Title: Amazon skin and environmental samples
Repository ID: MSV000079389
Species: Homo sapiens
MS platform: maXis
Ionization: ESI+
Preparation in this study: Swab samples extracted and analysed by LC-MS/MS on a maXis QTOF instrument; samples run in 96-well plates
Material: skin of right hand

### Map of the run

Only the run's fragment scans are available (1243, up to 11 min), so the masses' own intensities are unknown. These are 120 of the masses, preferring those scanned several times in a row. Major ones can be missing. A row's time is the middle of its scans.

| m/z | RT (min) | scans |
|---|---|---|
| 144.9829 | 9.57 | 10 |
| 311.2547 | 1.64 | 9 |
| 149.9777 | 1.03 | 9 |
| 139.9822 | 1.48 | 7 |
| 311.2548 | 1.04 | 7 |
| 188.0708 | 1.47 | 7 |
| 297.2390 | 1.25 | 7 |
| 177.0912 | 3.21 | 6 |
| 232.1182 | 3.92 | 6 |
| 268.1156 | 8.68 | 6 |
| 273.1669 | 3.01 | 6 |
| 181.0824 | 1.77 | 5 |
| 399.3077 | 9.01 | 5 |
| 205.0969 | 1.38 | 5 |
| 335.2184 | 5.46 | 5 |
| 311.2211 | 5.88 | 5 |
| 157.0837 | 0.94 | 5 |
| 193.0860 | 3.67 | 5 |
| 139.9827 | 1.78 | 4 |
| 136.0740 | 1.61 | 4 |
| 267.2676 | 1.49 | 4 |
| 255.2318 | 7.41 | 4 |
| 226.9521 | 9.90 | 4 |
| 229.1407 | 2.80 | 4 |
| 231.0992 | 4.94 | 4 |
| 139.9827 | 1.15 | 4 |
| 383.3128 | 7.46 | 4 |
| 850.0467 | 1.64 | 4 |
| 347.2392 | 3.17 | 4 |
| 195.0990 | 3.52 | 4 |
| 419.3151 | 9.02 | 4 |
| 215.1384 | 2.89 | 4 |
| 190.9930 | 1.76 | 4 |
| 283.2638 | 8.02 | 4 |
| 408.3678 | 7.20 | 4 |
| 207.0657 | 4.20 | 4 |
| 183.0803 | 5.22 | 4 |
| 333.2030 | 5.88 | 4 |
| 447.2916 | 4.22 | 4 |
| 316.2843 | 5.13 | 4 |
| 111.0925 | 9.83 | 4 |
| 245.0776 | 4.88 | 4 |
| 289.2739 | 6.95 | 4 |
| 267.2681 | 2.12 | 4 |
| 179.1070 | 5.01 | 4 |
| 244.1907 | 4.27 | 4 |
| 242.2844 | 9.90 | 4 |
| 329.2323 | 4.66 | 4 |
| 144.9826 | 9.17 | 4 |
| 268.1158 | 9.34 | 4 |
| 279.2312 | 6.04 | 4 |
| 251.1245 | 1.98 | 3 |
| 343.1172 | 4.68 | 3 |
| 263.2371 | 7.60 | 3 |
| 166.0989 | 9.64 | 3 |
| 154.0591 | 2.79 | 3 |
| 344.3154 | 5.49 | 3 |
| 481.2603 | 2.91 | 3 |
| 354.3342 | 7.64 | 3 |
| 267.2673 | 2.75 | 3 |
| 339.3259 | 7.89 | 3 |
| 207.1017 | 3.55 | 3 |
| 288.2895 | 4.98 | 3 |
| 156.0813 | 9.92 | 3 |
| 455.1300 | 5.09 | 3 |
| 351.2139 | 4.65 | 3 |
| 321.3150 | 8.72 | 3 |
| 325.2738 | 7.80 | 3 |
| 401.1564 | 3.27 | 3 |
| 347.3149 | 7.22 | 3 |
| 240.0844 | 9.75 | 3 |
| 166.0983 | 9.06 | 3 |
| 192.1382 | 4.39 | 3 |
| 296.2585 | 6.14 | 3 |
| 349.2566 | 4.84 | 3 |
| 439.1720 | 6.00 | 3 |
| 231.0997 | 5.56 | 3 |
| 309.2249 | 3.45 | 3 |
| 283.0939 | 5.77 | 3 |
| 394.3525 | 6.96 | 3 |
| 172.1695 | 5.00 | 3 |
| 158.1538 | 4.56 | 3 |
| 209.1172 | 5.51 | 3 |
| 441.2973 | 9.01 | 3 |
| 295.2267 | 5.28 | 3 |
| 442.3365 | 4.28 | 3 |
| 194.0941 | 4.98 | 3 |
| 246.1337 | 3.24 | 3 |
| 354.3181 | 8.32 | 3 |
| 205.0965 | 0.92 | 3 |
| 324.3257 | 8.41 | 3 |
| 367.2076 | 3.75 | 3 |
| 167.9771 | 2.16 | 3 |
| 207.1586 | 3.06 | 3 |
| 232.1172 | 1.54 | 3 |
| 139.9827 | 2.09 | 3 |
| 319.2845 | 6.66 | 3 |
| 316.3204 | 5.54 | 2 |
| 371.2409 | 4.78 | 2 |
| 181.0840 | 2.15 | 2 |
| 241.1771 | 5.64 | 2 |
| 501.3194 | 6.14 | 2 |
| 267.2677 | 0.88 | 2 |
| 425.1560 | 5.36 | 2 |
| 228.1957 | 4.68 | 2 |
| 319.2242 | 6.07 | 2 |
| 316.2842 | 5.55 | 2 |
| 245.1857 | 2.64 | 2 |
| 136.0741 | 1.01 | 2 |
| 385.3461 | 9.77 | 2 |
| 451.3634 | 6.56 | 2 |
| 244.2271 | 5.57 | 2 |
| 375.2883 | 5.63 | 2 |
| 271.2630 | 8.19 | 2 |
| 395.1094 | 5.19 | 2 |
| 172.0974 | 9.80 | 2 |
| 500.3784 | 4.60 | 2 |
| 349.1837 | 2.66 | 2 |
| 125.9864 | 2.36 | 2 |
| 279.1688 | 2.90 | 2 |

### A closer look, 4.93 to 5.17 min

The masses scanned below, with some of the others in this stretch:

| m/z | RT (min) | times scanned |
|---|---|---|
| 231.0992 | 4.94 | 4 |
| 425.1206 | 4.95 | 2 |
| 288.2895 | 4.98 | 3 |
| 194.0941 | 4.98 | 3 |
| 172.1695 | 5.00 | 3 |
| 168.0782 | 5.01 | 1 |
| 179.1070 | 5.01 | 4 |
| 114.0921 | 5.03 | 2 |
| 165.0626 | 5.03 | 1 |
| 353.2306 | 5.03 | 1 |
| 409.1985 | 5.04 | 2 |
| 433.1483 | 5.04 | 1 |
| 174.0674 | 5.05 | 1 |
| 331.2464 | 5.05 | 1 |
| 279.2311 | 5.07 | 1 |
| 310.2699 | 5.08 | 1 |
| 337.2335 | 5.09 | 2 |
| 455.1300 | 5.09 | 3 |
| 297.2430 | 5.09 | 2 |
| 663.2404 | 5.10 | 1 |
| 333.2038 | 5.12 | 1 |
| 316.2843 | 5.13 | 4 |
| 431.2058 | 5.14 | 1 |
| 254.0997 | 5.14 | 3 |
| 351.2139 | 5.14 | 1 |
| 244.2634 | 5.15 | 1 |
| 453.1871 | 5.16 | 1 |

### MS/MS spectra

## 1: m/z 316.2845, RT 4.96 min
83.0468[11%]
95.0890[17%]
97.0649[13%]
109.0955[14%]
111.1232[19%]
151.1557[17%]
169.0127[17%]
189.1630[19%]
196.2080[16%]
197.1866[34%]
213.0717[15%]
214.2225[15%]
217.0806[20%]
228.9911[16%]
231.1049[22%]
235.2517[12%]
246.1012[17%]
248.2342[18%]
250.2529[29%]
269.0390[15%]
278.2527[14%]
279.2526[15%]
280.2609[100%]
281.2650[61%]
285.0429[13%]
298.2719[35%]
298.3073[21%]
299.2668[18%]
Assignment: Composition C18H38NO3+; not identified further. Some main peaks are unassigned, so the spectrum may be mixed.

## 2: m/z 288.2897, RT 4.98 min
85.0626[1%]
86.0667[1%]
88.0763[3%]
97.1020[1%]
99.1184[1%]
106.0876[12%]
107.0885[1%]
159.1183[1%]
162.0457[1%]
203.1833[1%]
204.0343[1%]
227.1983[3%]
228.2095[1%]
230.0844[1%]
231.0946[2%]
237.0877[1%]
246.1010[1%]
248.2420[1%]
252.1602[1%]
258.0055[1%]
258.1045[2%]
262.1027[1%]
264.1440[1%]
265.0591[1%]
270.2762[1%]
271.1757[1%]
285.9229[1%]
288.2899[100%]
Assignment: Composition C17H38NO2+; not identified further.

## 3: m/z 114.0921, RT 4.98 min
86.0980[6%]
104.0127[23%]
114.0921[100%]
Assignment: Ion formula probably C6H12NO+. A better scan would help confirm this.

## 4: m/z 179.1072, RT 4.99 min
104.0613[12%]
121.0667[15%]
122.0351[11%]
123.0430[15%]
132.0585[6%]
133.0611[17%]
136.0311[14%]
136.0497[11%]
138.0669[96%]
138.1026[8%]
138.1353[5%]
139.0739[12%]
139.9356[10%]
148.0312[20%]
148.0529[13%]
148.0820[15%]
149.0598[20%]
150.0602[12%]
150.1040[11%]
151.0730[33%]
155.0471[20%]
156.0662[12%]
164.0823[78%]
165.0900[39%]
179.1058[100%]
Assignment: Likely formula C11H14O2 ([M+H]+, ion C11H15O2+). A better scan would help confirm this. (p = 0.93).
Ranked candidates for C11H14O2 [M+H]+: Methyl eugenol, C=CCc1ccc(OC)c(OC)c1: 0.41 | 2-Allyl-1,4-dimethoxybenzene, C=CCc1cc(OC)ccc1OC: 0.05 | 3-methyleugenol, C=CCc1ccc(O)c(OC)c1C: 0.04 | something else: 0.50
Annotated peaks: 179.1058 = C11H15O2+ (precursor) | 165.0900 = C10H13O2+ (CH2 lost) | 164.0823 = C10H12O2+• | 150.1040 = C10H14O+• | 149.0598 = C9H9O2+ (C2H6 lost) | 138.0669 = C8H10O2+• | 123.0430 = C7H7O2+ (C4H8 lost) | 104.0613 = C8H8+•

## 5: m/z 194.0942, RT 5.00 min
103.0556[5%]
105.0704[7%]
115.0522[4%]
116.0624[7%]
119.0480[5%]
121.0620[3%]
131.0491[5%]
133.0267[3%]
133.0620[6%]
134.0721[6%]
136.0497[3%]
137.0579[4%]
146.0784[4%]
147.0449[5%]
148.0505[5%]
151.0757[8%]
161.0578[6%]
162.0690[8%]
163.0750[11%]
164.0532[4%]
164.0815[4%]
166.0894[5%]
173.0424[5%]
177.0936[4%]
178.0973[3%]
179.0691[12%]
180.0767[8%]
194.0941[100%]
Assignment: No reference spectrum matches. No formula scored well. Mass differences fit C2H4O2 to 134.0721. Small ions: 105.0704 C8H9+.

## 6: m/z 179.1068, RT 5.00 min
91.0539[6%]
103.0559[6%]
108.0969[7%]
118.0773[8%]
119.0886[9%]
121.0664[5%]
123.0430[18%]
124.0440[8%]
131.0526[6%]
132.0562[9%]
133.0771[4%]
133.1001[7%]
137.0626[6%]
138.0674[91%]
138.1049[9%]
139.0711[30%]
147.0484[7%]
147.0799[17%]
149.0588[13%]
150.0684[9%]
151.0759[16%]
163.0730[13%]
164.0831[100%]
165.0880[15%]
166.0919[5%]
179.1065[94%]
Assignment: Likely formula C11H14O2 ([M+H]+, ion C11H15O2+). (p = 0.96). Class: Benzene and substituted derivatives.
Ranked candidates for C11H14O2 [M+H]+: Methyl eugenol, C=CCc1ccc(OC)c(OC)c1: 0.50 | something else: 0.50
Annotated peaks: 179.1065 = C11H15O2+ (precursor) | 164.0831 = C10H12O2+• | 151.0759 = C9H11O2+ (C2H4 lost) | 149.0588 = C9H9O2+ (C2H6 lost) | 147.0799 = C10H11O+ (CH4O lost) | 138.0674 = C8H10O2+• | 123.0430 = C7H7O2+ (C4H8 lost) | 91.0539 = C7H7+ (C4H8O2 lost)

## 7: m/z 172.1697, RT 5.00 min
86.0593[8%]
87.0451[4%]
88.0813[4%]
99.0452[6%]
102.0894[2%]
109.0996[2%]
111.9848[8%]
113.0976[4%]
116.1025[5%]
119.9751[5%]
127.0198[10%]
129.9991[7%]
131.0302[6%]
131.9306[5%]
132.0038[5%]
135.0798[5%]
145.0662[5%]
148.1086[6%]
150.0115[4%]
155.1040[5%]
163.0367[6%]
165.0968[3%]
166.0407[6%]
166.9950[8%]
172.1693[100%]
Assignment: Ion formula probably C10H22NO+.

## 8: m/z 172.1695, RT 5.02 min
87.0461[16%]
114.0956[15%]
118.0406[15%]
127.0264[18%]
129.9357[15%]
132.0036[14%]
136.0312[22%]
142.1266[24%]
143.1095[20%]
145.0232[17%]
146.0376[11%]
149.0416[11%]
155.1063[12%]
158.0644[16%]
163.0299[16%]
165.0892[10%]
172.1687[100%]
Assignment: Ion formula probably C10H22NO+. A better scan would help confirm this. Some main peaks are unassigned, so the spectrum may be mixed.

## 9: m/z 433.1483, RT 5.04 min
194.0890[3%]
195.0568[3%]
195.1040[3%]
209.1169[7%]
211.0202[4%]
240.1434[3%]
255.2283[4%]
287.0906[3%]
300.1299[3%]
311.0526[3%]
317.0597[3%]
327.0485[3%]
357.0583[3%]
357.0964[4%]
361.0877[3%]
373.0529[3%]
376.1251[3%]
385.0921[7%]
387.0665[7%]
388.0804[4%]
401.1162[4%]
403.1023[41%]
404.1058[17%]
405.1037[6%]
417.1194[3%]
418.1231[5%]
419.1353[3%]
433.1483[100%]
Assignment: Likely formula C22H24O9 ([M+H]+, ion C22H25O9+). (p = 0.78). Class: Flavonoids.
Ranked candidates for C22H24O9 [M+H]+: COc1c(O)ccc2c(C3OC(CO)C(O)C(O)C3O)c3cc(C)cc(O)c3c(O)c12: 0.10 | Agecorynin C, COc1cc(OC)c(-c2cc(=O)c3c(OC)c(OC)c(OC)c(OC)c3o2)cc1OC: 0.04 | something else: 0.86
Annotated peaks: 433.1483 = C22H25O9+ (precursor) | 419.1353 = C21H23O9+ (CH2 lost) | 418.1231 = C21H22O9+• | 417.1194 = C21H21O9+ (CH4 lost) | 403.1023 = C20H19O9+ (C2H6 lost) | 385.0921 = C20H17O8+ | 357.0964 = C19H17O7+ (C3H8O2 lost) | 287.0906 = C16H15O5+ | 209.1169 = C12H17O3+

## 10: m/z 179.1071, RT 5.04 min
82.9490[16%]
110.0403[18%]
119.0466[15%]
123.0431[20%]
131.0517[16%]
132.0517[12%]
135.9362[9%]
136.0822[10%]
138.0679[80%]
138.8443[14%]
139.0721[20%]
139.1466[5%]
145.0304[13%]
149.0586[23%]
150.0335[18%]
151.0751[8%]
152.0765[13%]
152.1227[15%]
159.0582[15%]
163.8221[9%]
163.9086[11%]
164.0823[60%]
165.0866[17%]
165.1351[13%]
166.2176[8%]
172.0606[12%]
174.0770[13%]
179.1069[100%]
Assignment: Likely formula C11H14O2 ([M+H]+, ion C11H15O2+).

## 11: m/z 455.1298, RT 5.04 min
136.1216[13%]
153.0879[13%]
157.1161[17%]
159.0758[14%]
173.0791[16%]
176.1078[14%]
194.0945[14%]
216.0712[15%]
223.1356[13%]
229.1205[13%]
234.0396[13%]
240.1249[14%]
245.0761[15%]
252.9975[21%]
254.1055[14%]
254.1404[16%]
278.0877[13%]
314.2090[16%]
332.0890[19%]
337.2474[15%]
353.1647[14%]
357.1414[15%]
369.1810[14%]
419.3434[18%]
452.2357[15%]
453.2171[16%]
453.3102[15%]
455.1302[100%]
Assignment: Elutes with scan 9, and the two masses fit one molecule, C22H24O9, as [M+H]+ there and [M+Na]+ here. That would make the ion C22H24NaO9+.

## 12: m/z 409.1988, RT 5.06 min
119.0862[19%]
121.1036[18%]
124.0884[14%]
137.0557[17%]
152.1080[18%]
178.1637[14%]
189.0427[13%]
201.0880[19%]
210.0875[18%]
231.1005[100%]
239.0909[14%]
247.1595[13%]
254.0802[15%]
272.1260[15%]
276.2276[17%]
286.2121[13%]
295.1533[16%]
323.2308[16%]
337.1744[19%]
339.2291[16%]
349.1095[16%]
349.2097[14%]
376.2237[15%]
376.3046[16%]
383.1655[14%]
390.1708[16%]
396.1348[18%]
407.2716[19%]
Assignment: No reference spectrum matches. No formula scored well. Small ions: 152.1080 C9H14NO+, 119.0862 C9H11+.

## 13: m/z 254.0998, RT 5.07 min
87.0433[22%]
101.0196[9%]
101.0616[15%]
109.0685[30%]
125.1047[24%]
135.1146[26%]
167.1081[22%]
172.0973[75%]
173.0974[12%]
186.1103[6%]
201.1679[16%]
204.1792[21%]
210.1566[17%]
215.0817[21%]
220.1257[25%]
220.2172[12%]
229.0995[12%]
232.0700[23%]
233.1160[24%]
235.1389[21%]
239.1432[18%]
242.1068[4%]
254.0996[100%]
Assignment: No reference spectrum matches. No formula scored well. Small ions: 172.0973 C8H14NO3+, 87.0433 C4H7O2+.

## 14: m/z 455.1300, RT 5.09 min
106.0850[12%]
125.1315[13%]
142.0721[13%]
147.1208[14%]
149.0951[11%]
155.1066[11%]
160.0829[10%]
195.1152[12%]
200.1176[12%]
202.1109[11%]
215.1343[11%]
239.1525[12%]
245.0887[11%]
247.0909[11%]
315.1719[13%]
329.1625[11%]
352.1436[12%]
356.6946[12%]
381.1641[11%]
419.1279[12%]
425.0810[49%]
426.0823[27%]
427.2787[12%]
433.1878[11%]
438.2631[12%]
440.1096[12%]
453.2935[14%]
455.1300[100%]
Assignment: Appears at about the same time as scan 9, and the two masses fit one molecule, C22H24O9, as [M+H]+ there and [M+Na]+ here. The ion is then C22H24NaO9+.

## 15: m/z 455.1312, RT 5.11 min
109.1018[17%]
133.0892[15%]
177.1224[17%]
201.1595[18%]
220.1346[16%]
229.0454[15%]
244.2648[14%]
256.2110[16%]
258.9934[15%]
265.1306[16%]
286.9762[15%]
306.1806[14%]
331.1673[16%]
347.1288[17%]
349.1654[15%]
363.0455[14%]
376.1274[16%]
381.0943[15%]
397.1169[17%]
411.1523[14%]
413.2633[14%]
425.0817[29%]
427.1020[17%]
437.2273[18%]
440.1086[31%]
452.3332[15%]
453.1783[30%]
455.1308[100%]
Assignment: Elutes with scan 9, and together they fit one molecule, C22H24O9, as [M+H]+ there and [M+Na]+ here. The ion is then C22H24NaO9+.

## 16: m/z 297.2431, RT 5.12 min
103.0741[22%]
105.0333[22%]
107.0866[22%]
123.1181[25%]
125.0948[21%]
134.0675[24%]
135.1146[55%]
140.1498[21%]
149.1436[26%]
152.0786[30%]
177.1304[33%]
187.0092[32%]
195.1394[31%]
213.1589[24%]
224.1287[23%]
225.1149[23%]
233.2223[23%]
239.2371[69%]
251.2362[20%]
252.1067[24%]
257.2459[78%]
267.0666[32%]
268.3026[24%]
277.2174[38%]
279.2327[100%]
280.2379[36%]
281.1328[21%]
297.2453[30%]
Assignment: Composition C18H33O3+; not identified further. Some main peaks are unassigned, so the spectrum may be mixed.

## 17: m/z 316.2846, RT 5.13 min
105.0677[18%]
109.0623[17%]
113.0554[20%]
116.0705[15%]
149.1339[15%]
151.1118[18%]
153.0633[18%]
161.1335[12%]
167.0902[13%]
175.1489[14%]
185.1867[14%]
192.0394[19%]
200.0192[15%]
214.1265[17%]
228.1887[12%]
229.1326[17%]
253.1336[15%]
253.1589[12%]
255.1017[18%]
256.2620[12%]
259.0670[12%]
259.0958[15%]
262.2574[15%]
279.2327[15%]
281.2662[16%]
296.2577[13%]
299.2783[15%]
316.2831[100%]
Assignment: Composition C18H38NO3+; not identified further. A better scan would help confirm this. Some main peaks are unassigned, so the spectrum may be mixed.

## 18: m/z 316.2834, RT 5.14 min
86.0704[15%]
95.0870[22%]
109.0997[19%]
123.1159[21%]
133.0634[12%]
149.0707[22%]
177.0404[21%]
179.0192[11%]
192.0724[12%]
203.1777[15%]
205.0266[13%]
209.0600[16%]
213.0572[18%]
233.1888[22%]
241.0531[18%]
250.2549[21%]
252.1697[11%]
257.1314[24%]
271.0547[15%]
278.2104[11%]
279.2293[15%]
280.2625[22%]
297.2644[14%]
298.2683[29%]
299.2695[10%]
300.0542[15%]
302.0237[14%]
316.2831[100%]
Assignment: Composition C18H38NO3+; not identified further. A better scan would help confirm this. Some main peaks are unassigned, so the spectrum may be mixed.

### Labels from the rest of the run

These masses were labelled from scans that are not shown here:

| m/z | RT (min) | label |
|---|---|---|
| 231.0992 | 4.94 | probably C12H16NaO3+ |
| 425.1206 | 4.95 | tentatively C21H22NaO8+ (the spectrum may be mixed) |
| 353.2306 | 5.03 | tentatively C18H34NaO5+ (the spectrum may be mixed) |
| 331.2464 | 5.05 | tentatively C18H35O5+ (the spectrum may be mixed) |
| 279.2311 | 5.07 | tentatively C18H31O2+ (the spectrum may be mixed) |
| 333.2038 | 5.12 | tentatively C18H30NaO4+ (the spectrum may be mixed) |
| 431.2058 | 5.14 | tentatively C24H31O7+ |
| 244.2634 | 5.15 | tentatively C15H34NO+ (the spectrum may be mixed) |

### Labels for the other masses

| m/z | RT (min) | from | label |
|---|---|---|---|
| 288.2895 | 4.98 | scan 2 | probably C17H38NO2+ |
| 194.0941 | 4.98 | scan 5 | unassigned |
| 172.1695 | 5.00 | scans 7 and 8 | tentatively C10H22NO+ |
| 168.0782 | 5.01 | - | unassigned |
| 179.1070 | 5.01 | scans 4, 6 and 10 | probably C11H14O2 [M+H]+ |
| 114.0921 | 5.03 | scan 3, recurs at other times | tentatively C6H12NO+ (perhaps background, or a peak's tail) |
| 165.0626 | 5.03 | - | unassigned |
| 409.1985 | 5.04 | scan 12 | unassigned |
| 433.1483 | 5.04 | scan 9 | probably C22H24O9 [M+H]+ |
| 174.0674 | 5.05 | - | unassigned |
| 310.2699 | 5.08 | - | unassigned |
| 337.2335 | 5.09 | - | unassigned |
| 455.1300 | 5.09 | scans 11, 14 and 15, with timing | probably [M+Na]+ of the molecule that gives 433.1483 (C22H24O9) |
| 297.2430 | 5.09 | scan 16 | probably C18H33O3+ (the spectrum may be mixed) |
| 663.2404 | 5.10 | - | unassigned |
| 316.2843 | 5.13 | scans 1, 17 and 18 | probably C18H38NO3+ (the spectrum may be mixed) |
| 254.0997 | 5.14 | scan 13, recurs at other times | unassigned (perhaps background, or a peak's tail) |
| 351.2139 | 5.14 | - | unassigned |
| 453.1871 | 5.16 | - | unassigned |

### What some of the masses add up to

- At 5.04 min, 2 masses probably come from one molecule, C22H24O9: 433.1483 [M+H]+ and 455.1300 [M+Na]+.